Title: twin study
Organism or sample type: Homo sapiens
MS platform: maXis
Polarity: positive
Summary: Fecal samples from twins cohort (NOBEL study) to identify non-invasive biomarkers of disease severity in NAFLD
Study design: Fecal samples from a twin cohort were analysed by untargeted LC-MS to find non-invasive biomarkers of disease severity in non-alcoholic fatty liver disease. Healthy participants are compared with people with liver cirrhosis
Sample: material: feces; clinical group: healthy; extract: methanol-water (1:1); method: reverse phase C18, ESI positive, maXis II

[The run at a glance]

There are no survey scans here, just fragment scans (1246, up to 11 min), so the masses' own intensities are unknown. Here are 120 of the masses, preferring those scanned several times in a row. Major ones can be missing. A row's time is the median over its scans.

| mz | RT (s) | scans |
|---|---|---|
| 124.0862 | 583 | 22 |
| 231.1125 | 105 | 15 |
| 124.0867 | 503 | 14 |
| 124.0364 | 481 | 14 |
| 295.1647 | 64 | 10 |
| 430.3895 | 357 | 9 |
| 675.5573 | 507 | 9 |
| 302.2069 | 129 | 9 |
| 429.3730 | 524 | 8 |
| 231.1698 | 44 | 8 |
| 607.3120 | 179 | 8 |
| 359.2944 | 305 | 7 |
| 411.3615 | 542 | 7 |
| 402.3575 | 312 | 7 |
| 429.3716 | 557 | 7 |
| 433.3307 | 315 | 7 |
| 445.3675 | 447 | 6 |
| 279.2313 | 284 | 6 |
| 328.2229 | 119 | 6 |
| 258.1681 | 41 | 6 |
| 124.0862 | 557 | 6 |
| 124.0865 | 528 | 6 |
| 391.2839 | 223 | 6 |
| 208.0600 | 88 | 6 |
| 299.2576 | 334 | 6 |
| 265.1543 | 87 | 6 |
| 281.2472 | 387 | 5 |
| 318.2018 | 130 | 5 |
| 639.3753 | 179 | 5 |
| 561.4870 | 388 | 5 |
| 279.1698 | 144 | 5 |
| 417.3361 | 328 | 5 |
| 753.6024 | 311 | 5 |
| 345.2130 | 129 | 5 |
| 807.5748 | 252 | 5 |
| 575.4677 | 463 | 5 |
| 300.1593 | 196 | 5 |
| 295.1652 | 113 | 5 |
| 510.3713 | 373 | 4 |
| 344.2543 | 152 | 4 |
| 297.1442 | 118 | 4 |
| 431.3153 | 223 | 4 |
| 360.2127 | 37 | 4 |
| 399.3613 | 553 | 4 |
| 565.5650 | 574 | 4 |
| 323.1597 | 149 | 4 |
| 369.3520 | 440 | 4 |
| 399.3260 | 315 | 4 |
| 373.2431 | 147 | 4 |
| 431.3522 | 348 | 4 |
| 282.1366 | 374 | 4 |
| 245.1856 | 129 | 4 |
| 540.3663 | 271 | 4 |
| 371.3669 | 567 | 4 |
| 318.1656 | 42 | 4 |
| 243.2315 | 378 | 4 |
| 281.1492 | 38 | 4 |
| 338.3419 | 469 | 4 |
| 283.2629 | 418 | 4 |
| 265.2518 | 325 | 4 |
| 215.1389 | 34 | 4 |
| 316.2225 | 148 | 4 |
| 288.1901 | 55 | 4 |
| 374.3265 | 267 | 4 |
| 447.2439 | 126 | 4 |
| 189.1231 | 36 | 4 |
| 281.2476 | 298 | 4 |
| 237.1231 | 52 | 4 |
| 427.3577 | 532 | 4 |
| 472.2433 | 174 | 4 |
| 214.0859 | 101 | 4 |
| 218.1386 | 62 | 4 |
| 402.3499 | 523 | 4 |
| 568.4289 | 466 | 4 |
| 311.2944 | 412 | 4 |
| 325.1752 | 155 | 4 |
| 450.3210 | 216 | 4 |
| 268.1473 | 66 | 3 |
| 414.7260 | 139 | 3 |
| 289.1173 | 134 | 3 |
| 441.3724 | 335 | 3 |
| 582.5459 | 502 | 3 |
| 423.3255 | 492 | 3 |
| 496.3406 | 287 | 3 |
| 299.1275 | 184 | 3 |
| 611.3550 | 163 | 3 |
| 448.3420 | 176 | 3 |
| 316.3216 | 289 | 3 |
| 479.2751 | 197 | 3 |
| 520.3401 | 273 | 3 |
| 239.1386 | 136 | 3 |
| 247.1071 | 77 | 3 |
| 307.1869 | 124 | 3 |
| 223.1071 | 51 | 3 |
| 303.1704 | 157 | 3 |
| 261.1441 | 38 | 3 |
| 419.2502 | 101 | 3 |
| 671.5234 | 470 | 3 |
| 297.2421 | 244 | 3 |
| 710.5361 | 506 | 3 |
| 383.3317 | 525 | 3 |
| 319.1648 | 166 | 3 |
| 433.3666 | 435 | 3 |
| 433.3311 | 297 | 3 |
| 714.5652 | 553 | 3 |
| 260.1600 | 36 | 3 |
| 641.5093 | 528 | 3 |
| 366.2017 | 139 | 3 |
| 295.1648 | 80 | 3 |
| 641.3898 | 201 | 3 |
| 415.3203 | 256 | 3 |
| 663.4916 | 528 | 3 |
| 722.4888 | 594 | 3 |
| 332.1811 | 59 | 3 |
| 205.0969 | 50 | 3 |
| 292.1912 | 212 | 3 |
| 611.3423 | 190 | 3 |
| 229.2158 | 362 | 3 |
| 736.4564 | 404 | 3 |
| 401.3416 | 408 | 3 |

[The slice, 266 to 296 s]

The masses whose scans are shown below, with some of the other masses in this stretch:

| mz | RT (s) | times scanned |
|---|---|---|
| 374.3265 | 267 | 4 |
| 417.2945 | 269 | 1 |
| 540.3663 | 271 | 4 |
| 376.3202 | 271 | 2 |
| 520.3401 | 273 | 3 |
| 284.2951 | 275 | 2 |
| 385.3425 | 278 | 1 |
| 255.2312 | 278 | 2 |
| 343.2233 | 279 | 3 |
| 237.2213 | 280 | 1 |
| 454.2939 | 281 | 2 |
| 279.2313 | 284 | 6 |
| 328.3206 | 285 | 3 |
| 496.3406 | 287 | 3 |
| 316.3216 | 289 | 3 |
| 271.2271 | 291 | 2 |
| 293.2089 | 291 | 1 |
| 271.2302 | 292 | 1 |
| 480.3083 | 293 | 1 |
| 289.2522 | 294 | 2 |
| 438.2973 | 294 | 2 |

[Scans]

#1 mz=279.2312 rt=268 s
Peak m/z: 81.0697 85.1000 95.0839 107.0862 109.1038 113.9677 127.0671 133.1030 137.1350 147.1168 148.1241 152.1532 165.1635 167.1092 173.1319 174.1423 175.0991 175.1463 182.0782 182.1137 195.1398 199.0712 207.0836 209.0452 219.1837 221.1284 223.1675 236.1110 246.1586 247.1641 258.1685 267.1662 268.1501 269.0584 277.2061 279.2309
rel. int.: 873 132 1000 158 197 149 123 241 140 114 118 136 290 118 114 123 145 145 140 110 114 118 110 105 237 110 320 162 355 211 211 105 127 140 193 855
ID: Composition C18H31O2+; not identified further. Some main peaks are unassigned, so the spectrum may be mixed.

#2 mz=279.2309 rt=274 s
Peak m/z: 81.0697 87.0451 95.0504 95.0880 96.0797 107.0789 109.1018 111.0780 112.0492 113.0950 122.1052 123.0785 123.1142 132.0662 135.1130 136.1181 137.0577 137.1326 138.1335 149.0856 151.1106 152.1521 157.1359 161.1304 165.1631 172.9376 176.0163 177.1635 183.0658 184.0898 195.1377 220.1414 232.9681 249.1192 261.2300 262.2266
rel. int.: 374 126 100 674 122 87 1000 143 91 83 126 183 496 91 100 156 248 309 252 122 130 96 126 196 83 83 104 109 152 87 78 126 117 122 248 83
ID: Low-mass fragments fit 165.1631 C12H21+, 137.1326 C10H17+, 109.1018 C8H13+, 81.0697 C6H9+. Formula: undetermined. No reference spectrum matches.

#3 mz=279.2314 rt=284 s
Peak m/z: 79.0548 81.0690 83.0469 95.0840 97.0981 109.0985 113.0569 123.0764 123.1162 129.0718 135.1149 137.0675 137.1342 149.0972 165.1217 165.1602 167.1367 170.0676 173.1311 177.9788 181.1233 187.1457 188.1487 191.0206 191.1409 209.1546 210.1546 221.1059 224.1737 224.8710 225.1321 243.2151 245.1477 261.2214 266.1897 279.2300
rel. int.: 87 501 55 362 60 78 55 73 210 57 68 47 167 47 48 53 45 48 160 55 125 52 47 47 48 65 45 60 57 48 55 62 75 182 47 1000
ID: Composition C18H31O2+; not identified further.

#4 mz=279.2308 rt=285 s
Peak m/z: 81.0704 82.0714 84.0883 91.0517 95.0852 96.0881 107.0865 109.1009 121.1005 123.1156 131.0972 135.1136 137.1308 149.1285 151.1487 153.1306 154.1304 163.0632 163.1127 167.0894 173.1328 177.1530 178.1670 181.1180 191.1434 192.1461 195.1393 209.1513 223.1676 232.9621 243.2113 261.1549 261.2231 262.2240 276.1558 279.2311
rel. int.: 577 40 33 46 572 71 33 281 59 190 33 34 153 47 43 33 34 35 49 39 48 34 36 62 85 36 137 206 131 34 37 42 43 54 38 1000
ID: Composition C18H31O2+; not identified further. Likely class: Fatty Acyls.
Peak assignments:
  279.2311: precursor
  243.2113: C18H27+ loss of 2 H2O
  223.1676: C14H23O2+ loss of C4H8
  191.1434: C13H19O+ loss of C5H12O
  151.1487: C11H19+ loss of C7H12O2
  123.1156: C9H15+ loss of C9H16O2
  121.1005: C9H13+ loss of C9H18O2
  109.1009: C8H13+ loss of C10H18O2
  95.0852: C7H11+ loss of C11H20O2
  81.0704: C6H9+ loss of C12H22O2

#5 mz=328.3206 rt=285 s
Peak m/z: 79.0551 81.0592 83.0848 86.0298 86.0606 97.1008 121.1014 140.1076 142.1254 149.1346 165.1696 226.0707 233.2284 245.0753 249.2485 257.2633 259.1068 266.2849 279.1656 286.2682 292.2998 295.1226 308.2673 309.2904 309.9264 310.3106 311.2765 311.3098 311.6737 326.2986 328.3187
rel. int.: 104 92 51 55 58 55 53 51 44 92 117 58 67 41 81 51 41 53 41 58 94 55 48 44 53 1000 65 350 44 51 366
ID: Ion C20H42NO2+, likely [M+H]+ of C20H41NO2; structure open.
Peak assignments:
  328.3187: precursor
  310.3106: C20H40NO+ loss of H2O
  292.2998: C20H38N+ loss of 2 H2O
  266.2849: C18H36N+ loss of C2H6O2
  140.1076: C8H14NO+
  121.1014: C9H13+
  97.1008: C7H13+
  86.0606: C4H8NO+
  83.0848: C6H11+
  79.0551: C6H7+

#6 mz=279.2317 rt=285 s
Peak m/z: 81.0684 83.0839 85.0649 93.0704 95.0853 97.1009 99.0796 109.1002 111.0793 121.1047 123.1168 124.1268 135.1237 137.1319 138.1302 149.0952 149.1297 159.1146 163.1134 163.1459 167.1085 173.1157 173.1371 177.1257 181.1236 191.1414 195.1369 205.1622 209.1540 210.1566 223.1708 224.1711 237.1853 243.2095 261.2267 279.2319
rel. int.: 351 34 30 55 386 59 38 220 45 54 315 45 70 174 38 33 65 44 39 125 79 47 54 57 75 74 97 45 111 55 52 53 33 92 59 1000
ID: Composition C18H31O2+; not identified further.
Peak assignments:
  279.2319: precursor
  243.2095: C18H27+ loss of 2 H2O
  237.1853: C15H25O2+ loss of C3H6
  209.1540: C13H21O2+ loss of C5H10
  195.1369: C12H19O2+ loss of C6H12
  191.1414: C13H19O+ loss of C5H12O
  177.1257: C12H17O+ loss of C6H14O
  149.0952: C10H13O+ loss of C8H18O
  137.1319: C10H17+ loss of C8H14O2
  123.1168: C9H15+ loss of C9H16O2
  111.0793: C7H11O+ loss of C11H20O
  109.1002: C8H13+ loss of C10H18O2
  99.0796: C6H11O+ loss of C12H20O
  97.1009: C7H13+ loss of C11H18O2
  95.0853: C7H11+ loss of C11H20O2
  93.0704: C7H9+ loss of C11H22O2
  85.0649: C5H9O+ loss of C13H22O

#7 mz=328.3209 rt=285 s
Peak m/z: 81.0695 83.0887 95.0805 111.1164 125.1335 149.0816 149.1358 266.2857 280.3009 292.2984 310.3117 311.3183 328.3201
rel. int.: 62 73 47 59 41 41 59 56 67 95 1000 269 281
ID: Ion C20H42NO2+, likely [M+H]+ of C20H41NO2; structure open. A better scan would help confirm this.
Peak assignments:
  328.3201: precursor
  310.3117: C20H40NO+ loss of H2O
  292.2984: C20H38N+ loss of 2 H2O
  280.3009: C19H38N+ loss of CH4O2
  111.1164: C8H15+
  81.0695: C6H9+

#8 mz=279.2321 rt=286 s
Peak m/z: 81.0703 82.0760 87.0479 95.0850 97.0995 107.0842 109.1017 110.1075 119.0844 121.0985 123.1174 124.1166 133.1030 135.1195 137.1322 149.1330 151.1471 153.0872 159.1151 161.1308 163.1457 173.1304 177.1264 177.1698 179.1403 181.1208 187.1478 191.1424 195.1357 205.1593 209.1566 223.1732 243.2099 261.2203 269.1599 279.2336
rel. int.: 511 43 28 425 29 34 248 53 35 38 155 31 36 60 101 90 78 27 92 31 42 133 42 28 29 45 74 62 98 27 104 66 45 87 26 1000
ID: Neutral losses: H2O to 261.2203. Tentative formulas, best first: C18H31O2+, score 0.92. Assuming C18H31O2+: fragment formulas: 261.2203 C18H29O+, 243.2099 C18H27+, 205.1593 C14H21O+, 191.1424 C13H19O+, 181.1208 C11H17O2+, 177.1264 C12H17O+, 161.1308 C12H17+, 151.1471 C11H19+, 149.1330 C11H17+, 137.1322 C10H17+, 123.1174 C9H15+, 119.0844 C9H11+, 109.1017 C8H13+, 107.0842 C8H11+, 95.0850 C7H11+, 81.0703 C6H9+. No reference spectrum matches.

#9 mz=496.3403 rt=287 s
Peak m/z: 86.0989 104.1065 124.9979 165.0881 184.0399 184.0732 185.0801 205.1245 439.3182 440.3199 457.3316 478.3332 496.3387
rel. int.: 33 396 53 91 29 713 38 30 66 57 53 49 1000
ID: Lipid: LPC 16:0 (C24H50NO7P, [M+H]+).
Peak assignments:
  496.3387: precursor
  439.3182: C22H48O6P+ loss of C2H3NO
  185.0801: C9H13O4+
  184.0732: C5H15NO4P+
  104.1065: C5H14NO+

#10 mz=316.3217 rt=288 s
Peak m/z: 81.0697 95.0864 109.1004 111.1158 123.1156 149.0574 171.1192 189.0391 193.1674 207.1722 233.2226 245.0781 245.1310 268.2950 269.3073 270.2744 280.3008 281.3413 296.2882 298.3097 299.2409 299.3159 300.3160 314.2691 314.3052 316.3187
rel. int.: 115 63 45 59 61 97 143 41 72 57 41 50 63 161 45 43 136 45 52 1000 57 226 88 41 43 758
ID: Ion C19H42NO2+, likely [M+H]+ of C19H41NO2; structure open.
Peak assignments:
  316.3187: precursor
  298.3097: C19H40NO+ loss of H2O
  280.3008: C19H38N+ loss of 2 H2O
  123.1156: C9H15+
  111.1158: C8H15+
  109.1004: C8H13+
  95.0864: C7H11+
  81.0697: C6H9+

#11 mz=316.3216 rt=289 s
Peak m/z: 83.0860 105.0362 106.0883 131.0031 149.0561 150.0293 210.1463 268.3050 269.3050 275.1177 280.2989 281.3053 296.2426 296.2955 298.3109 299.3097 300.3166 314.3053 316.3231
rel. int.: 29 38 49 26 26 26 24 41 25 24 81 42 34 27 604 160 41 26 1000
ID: Neutral losses: H2O to 298.3109, 2 H2O to 280.2989. Tentative formulas, best first: C19H42NO2+, score 0.82. Top candidate: [M+H]+ of C19H41NO2. Assuming C19H42NO2+: fragment formulas: 298.3109 C19H40NO+, 280.2989 C19H38N+, 83.0860 C6H11+. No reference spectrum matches.

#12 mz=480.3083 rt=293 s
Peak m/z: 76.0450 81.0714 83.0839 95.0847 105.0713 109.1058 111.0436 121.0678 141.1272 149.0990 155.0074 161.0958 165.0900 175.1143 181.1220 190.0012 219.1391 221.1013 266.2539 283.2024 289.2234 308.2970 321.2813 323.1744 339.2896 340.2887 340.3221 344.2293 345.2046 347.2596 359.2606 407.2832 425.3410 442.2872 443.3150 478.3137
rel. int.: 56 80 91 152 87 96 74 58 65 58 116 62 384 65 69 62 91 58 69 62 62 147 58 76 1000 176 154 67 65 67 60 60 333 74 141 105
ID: [M+H]+ of LPE 18:1, C23H46NO7P (rule-based lipid annotation). The chain is known only by its carbons and double bonds.
Peak assignments:
  340.3221: C21H42NO2+ loss of C2H5O5P
  339.2896: C21H39O3+ loss of C2H8NO4P
  283.2024: C13H32O4P+ loss of C10H15NO3
  181.1220: C11H17O2+
  165.0900: C10H13O2+
  161.0958: C11H13O+
  141.1272: C9H17O+
  111.0436: C6H7O2+
  95.0847: C7H11+

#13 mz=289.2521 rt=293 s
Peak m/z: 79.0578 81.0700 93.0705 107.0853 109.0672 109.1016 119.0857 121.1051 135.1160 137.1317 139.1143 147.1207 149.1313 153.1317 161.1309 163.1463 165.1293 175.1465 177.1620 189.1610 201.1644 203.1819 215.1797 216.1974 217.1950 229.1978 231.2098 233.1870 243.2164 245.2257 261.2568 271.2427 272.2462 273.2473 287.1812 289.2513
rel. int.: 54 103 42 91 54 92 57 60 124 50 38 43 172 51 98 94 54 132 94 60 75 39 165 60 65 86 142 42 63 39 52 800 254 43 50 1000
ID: Composition C20H33O+; not identified further.
Peak assignments:
  289.2513: precursor
  271.2427: C20H31+ loss of H2O
  261.2568: C19H33+ loss of CO
  245.2257: C18H29+ loss of C2H4O
  231.2098: C17H27+ loss of C3H6O
  217.1950: C16H25+ loss of C4H8O
  215.1797: C16H23+ loss of C4H10O
  201.1644: C15H21+ loss of C5H12O
  177.1620: C13H21+ loss of C7H12O
  175.1465: C13H19+ loss of C7H14O
  161.1309: C12H17+ loss of C8H16O
  149.1313: C11H17+ loss of C9H16O
  137.1317: C10H17+ loss of C10H16O
  135.1160: C10H15+ loss of C10H18O
  119.0857: C9H11+ loss of C11H22O
  109.1016: C8H13+ loss of C12H20O
  107.0853: C8H11+ loss of C12H22O
  93.0705: C7H9+ loss of C13H24O
  81.0700: C6H9+

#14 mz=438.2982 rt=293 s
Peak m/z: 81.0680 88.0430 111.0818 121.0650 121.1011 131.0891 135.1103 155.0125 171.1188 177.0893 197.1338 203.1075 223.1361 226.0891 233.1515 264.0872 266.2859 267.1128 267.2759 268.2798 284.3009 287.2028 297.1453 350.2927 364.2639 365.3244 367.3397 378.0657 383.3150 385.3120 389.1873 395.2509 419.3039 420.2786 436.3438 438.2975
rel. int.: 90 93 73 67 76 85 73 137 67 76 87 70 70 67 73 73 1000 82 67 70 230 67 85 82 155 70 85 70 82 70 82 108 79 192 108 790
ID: Composition C21H45NO6P+; not identified further. A better scan would help confirm this.

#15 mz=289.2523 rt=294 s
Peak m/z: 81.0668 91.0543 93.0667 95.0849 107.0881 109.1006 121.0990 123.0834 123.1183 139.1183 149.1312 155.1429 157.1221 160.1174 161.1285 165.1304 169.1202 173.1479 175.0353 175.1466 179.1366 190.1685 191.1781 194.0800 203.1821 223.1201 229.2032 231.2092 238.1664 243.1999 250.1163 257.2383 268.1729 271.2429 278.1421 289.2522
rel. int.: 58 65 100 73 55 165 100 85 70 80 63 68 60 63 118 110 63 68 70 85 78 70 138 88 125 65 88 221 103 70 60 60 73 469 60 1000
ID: Composition C20H33O+; not identified further.

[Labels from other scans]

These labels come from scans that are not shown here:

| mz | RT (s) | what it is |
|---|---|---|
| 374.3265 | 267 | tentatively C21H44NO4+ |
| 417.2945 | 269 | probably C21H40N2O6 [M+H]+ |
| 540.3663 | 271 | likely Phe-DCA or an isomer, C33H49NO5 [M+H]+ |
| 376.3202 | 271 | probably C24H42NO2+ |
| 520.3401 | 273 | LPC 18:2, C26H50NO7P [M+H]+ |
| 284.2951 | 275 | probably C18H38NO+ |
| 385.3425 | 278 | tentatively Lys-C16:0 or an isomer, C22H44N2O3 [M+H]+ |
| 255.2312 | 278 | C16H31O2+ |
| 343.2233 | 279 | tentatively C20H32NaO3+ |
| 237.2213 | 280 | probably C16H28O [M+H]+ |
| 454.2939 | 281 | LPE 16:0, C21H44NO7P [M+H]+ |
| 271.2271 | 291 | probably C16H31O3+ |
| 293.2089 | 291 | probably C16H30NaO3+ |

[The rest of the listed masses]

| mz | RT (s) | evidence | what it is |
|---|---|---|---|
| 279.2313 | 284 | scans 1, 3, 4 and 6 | probably C18H31O2+ (the spectrum may be mixed) |
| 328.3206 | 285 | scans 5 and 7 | probably C20H41NO2 [M+H]+ |
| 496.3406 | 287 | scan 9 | LPC 16:0, C24H50NO7P [M+H]+ |
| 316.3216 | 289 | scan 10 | probably C19H41NO2 [M+H]+ |
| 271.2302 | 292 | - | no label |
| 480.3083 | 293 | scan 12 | LPE 18:1, C23H46NO7P [M+H]+ |
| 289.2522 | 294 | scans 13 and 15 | C20H33O+ |
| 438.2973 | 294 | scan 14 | probably C21H45NO6P+ |